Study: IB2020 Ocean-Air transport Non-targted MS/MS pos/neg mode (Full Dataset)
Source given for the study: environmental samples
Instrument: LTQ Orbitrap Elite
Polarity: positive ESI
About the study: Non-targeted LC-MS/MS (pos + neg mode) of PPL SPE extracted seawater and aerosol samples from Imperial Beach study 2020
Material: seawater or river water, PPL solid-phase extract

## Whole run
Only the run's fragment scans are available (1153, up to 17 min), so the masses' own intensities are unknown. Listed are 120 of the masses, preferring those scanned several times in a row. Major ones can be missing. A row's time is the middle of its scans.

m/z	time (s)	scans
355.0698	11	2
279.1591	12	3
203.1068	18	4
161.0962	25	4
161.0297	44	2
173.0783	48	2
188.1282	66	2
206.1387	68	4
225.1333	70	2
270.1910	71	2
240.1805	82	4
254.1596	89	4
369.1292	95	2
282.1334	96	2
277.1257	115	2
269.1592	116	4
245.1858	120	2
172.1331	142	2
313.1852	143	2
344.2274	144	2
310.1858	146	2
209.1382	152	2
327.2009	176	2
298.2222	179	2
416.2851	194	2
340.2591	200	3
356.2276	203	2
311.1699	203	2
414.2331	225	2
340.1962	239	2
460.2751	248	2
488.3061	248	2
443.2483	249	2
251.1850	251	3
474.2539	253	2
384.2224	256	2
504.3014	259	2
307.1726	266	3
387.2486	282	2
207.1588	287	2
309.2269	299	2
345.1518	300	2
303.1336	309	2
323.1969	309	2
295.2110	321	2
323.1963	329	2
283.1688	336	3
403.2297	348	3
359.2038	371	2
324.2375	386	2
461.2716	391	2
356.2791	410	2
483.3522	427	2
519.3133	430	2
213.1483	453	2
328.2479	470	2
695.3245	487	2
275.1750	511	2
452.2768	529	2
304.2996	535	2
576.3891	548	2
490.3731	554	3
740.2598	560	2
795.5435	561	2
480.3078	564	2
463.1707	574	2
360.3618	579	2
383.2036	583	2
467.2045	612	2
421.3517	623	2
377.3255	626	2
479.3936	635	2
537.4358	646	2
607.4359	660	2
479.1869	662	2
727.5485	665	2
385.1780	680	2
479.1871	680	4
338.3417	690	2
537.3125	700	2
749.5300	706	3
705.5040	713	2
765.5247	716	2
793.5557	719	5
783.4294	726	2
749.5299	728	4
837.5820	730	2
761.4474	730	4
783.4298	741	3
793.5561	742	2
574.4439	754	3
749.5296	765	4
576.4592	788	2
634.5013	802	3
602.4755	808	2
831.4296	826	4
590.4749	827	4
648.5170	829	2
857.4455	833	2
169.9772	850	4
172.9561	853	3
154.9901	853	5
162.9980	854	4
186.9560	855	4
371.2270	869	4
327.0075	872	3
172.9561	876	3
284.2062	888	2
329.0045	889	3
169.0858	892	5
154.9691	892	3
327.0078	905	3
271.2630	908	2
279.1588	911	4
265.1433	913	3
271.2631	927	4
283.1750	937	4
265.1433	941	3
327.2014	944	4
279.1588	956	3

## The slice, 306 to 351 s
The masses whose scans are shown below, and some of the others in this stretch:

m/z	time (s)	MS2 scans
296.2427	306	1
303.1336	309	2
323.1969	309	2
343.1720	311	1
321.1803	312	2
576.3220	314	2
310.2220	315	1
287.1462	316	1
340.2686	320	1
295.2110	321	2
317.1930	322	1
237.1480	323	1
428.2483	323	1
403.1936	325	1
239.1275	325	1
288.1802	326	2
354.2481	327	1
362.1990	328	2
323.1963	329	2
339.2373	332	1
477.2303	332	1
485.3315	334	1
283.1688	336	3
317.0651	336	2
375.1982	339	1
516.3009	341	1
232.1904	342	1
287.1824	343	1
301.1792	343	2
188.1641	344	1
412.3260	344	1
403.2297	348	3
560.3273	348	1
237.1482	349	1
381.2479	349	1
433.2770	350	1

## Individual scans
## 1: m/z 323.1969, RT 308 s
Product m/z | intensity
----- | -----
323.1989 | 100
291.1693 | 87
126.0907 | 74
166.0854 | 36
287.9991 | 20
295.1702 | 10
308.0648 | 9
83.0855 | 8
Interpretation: Tentative composition C17H27N2O4+. Confidence 0.57.
Assigned peaks:
- 83.0855 C6H11+
- 126.0907 C7H12NO+
- 166.0854 C9H12NO2+
- 291.1693 C16H23N2O3+ (loss of CH4O)

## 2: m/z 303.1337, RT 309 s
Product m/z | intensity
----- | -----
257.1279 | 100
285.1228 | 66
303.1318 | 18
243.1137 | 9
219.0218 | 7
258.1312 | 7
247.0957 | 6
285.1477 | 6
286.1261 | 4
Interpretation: C16H19N2O4+; most likely C16H18N2O4 as [M+H]+. No structure assigned. Confidence 0.87.
Assigned peaks:
- 247.0957 C14H15O4+ (loss of C2H4N2)
- 257.1279 C15H17N2O2+ (loss of CH2O2)
- 285.1228 C16H17N2O3+ (loss of H2O)
- 303.1318 precursor
Structure candidates for C16H18N2O4 [M+H]+, most likely first:
- C=CC1=C(C)C(=CC2=C(C)C(CCC(=O)O)C(=O)N2)NC1=O 8%
- CCC1=C(C)C(=O)NC1=CC1=NC(=O)C(CCC(=O)O)=C1C (in silico) 3%
- not listed 89%

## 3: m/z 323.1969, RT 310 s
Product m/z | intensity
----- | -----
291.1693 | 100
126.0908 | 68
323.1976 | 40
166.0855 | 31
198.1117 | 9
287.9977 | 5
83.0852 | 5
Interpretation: C17H27N2O4+; most likely C17H26N2O4 as [M+H]+. No structure assigned. Confidence 0.73.
Assigned peaks:
- 83.0852 C6H11+
- 126.0908 C7H12NO+
- 166.0855 C9H12NO2+
- 198.1117 C10H16NO3+
- 291.1693 C16H23N2O3+ (loss of CH4O)
- 323.1976 precursor

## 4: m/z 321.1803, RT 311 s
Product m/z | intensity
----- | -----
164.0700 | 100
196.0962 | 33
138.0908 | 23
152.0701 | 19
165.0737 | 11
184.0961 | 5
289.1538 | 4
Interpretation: Ion formula C17H25N2O4+; adduct and structure open. This scan alone may not settle the call. Confidence 0.92.
Assigned peaks:
- 138.0908 C8H12NO+
- 152.0701 C8H10NO2+
- 164.0700 C9H10NO2+
- 184.0961 C9H14NO3+
- 196.0962 C10H14NO3+
- 289.1538 C16H21N2O3+ (loss of CH4O)

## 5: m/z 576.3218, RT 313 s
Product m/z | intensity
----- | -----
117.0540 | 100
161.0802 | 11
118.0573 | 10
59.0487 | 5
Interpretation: Tentatively COC(=O)COCCOCCOCCOCCOCCOCCOCCOCCOCCOCC(=O)OC (C24H46O14, [M+NH4]+). Confidence 0.55. Class: Carboxylic acids and derivatives.
Assigned peaks:
- 59.0487 C3H7O+
- 117.0540 C5H9O3+
- 161.0802 C7H13O4+
Structure candidates for C24H46O14 [M+NH4]+, most likely first:
- COC(=O)COCCOCCOCCOCCOCCOCCOCCOCCOCCOCC(=O)OC 55%
- O=C(O)CCOCCOCCOCCOCCOCCOCCOCCOCCOCCOCCC(=O)O 8%
- not listed 37%

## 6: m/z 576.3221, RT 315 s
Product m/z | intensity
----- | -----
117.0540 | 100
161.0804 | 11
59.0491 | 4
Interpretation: C24H50NO14+; most likely C24H46O14 as [M+NH4]+. No structure assigned. Confidence 0.95. Class: Carboxylic acids and derivatives.
Assigned peaks:
- 59.0491 C3H7O+
- 117.0540 C5H9O3+
- 161.0804 C7H13O4+
Structure candidates for C24H46O14 [M+NH4]+, most likely first:
- O=C(O)CCOCCOCCOCCOCCOCCOCCOCCOCCOCCOCCC(=O)O 24%
- COC(=O)COCCOCCOCCOCCOCCOCCOCCOCCOCCOCC(=O)OC 22%
- not listed 54%

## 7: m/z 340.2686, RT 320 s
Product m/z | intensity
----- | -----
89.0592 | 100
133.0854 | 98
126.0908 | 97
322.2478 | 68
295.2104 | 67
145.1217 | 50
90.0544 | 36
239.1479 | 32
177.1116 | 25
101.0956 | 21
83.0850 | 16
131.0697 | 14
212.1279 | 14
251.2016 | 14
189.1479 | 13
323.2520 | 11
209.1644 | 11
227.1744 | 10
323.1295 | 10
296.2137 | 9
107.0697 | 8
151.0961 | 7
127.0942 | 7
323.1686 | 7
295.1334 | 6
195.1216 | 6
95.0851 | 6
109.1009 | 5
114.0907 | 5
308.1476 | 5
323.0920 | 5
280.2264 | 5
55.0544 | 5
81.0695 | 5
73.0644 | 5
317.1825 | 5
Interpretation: Ion formula C16H38NO6+; adduct and structure open. Confidence 0.93.
Assigned peaks:
- 55.0544 C4H7+
- 73.0644 C4H9O+
- 81.0695 C6H9+
- 83.0850 C6H11+
- 89.0592 C4H9O2+
- 95.0851 C7H11+
- 101.0956 C6H13O+
- 107.0697 C4H11O3+
- 109.1009 C8H13+
- 131.0697 C6H11O3+
- 133.0854 C6H13O3+
- 145.1217 C8H17O2+
- 151.0961 C6H15O4+
- 177.1116 C8H17O4+
- 195.1216 C8H19O5+
- 239.1479 C10H23O6+
- 295.2104 C14H31O6+ (loss of C2H7N)

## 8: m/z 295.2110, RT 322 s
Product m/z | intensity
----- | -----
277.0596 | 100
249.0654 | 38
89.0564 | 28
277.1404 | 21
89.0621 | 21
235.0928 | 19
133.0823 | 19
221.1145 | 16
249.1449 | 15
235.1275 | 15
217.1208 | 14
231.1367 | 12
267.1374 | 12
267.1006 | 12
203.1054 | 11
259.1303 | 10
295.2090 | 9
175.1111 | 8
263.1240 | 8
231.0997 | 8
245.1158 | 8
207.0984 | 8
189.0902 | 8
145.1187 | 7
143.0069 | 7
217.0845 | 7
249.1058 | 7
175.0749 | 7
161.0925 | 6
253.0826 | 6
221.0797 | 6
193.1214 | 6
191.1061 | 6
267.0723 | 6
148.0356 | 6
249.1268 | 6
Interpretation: Tentative composition C14H31O6+. This scan alone may not settle the call. Much of the strong signal is not assigned to this ion.

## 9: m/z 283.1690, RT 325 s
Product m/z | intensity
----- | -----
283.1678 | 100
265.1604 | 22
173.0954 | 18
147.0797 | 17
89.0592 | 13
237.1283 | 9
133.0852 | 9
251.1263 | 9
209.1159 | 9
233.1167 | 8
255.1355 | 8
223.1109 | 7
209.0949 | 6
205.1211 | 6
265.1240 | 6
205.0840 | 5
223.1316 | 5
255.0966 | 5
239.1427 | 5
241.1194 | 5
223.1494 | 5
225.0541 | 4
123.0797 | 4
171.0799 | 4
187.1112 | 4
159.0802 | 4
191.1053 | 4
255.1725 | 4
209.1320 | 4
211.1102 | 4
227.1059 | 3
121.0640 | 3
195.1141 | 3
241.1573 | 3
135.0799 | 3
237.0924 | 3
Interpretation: Ion formula C19H23O2+; adduct and structure open. Confidence 0.96.
Assigned peaks:
- 121.0640 C8H9O+
- 123.0797 C8H11O+
- 135.0799 C9H11O+
- 147.0797 C10H11O+
- 159.0802 C11H11O+
- 171.0799 C12H11O+
- 173.0954 C12H13O+
- 187.1112 C13H15O+ (loss of C6H8O)
- 191.1053 C12H15O2+ (loss of C7H8)
- 205.1211 C13H17O2+ (loss of C6H6)
- 209.0949 C15H13O+ (loss of C4H10O)
- 209.1320 C16H17+ (loss of C3H6O2)
- 211.1102 C15H15O+ (loss of C4H8O)
- 223.1109 C16H15O+ (loss of C3H8O)
- 227.1059 C15H15O2+ (loss of C4H8)
- 239.1427 C17H19O+ (loss of C2H4O)
- 241.1573 C17H21O+ (loss of C2H2O)
- 255.1725 C18H23O+ (loss of CO)
- 283.1678 precursor
Structure candidates for C19H24O3 [M+H-H2O]+, most likely first:
- CC12C=CC(=O)C=C1CCC1C2C(O)CC2(C)C(=O)CCC12 21%
- not listed 79%

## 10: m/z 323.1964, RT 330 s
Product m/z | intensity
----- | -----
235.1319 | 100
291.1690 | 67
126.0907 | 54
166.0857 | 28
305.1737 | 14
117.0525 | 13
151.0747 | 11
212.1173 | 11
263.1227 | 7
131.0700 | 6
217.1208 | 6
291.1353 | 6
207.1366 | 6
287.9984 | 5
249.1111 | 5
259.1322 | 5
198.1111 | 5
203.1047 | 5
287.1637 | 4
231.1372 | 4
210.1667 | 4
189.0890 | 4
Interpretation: Tentative composition C17H27N2O4+. Confidence 0.59.
Assigned peaks:
- 126.0907 C7H12NO+
- 131.0700 C6H11O3+
- 151.0747 C9H11O2+
- 166.0857 C9H12NO2+
- 198.1111 C10H16NO3+
- 207.1366 C13H19O2+
- 217.1208 C14H17O2+
- 231.1372 C15H19O2+ (loss of C2H8N2O2)
- 235.1319 C14H19O3+ (loss of C3H8N2O)
- 249.1111 C14H17O4+ (loss of C3H10N2)
- 259.1322 C16H19O3+
- 291.1690 C16H23N2O3+ (loss of CH4O)

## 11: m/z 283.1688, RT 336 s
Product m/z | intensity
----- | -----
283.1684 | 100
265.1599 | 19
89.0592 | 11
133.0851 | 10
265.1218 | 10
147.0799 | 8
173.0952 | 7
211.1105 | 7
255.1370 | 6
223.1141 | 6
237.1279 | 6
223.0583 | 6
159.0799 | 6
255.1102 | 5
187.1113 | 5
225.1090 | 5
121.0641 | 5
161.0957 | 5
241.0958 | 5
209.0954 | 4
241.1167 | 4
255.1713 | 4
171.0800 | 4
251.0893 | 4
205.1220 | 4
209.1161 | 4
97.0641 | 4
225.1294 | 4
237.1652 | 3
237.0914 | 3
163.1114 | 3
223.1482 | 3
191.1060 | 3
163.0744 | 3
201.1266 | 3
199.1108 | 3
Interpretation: Ion formula C19H23O2+; adduct and structure open.

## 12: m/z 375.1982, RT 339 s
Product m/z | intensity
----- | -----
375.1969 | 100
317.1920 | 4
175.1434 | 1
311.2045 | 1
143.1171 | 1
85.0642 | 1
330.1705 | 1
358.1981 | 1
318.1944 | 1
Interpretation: C16H32NaO8+; most likely C16H32O8 as [M+Na]+. No structure assigned. This ion alone may not settle the call. Confidence 0.90.
Assigned peaks:
- 85.0642 C5H9O+
- 311.2045 C14H31O7+ (loss of C2HNaO)
- 317.1920 C14H30NaO6+ (loss of C2H2O2)
- 375.1969 precursor

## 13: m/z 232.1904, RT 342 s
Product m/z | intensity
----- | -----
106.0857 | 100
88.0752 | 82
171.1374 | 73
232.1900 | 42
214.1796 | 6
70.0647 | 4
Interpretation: [M+H]+ of C12H25NO3, probably N,N-bis(2-hydroxyethyl)octanamide, CCCCCCCC(=O)N(CCO)CCO. Confidence 0.78. Class: Fatty Acyls.
Assigned peaks:
- 70.0647 C4H8N+
- 88.0752 C4H10NO+
- 106.0857 C4H12NO2+
- 171.1374 C10H19O2+ (loss of C2H7NO)
- 214.1796 C12H24NO2+ (loss of H2O)
- 232.1900 precursor
Structure candidates for C12H25NO3 [M+H]+, most likely first:
- N,N-bis(2-hydroxyethyl)octanamide, CCCCCCCC(=O)N(CCO)CCO 78%
- not listed 22%

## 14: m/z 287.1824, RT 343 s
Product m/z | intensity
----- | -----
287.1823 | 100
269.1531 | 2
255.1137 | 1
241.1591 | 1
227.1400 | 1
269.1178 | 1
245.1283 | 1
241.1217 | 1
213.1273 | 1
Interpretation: Tentative composition C13H28NaO5+. This ion alone may not settle the call.

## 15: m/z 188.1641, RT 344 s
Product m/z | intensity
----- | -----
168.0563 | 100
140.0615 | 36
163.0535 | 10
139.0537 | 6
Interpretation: Ion formula C10H22NO2+; adduct and structure open. This scan alone may not settle the call.

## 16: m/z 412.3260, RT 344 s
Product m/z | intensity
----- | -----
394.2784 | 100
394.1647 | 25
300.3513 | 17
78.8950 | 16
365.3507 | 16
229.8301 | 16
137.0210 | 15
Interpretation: Tentative composition C20H46NO7+. This scan alone may not settle the call.

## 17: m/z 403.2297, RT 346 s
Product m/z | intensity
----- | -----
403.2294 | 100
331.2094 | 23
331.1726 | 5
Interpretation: Ion formula C18H36NaO8+; adduct and structure open. This scan alone may not settle the call. Confidence 0.93.
Assigned peaks:
- 331.2094 C17H31O6+
- 403.2294 precursor

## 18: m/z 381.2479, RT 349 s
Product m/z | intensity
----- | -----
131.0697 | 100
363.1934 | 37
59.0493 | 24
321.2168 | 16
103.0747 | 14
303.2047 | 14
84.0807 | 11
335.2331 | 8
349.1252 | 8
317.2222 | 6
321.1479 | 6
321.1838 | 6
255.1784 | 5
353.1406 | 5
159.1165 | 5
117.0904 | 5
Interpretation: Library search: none. No confident formula. Fragments with one fitting formula: 159.1165 C12H15+, 131.0697 C6H11O3+, 103.0747 C5H11O2+, 84.0807 C5H10N+, 59.0493 C3H7O+.

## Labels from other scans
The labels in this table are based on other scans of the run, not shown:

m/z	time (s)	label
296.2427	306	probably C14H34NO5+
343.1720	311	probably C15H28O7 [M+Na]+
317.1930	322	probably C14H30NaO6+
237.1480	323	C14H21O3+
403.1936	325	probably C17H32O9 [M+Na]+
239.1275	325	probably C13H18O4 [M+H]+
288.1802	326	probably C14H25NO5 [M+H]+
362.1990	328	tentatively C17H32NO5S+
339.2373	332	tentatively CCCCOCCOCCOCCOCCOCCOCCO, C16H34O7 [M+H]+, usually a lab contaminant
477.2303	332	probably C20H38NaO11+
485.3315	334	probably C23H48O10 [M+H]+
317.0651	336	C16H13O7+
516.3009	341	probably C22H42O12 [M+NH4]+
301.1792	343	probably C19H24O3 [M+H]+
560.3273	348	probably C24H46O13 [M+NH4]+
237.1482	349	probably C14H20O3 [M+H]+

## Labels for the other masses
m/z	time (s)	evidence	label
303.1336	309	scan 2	probably C16H18N2O4 [M+H]+
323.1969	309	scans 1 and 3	probably C17H26N2O4 [M+H]+
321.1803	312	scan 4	probably C17H25N2O4+
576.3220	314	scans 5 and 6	tentatively COC(=O)COCCOCCOCCOCCOCCOCCOCCOCCOCCOCC(=O)OC, C24H46O14 [M+NH4]+, usually a lab contaminant
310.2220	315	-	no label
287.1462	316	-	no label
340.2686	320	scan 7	C16H38NO6+
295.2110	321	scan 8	tentatively C14H31O6+ (the spectrum may be mixed)
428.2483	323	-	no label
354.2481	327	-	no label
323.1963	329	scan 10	tentatively C17H27N2O4+
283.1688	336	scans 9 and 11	C19H23O2+
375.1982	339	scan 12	probably C16H32O8 [M+Na]+
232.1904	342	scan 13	likely N,N-bis(2-hydroxyethyl)octanamide, C12H25NO3 [M+H]+, usually a lab contaminant
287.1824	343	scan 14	tentatively C13H28NaO5+
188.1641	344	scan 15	probably C10H22NO2+
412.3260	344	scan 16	tentatively C20H46NO7+
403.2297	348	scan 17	probably C18H36NaO8+
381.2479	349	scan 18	no label
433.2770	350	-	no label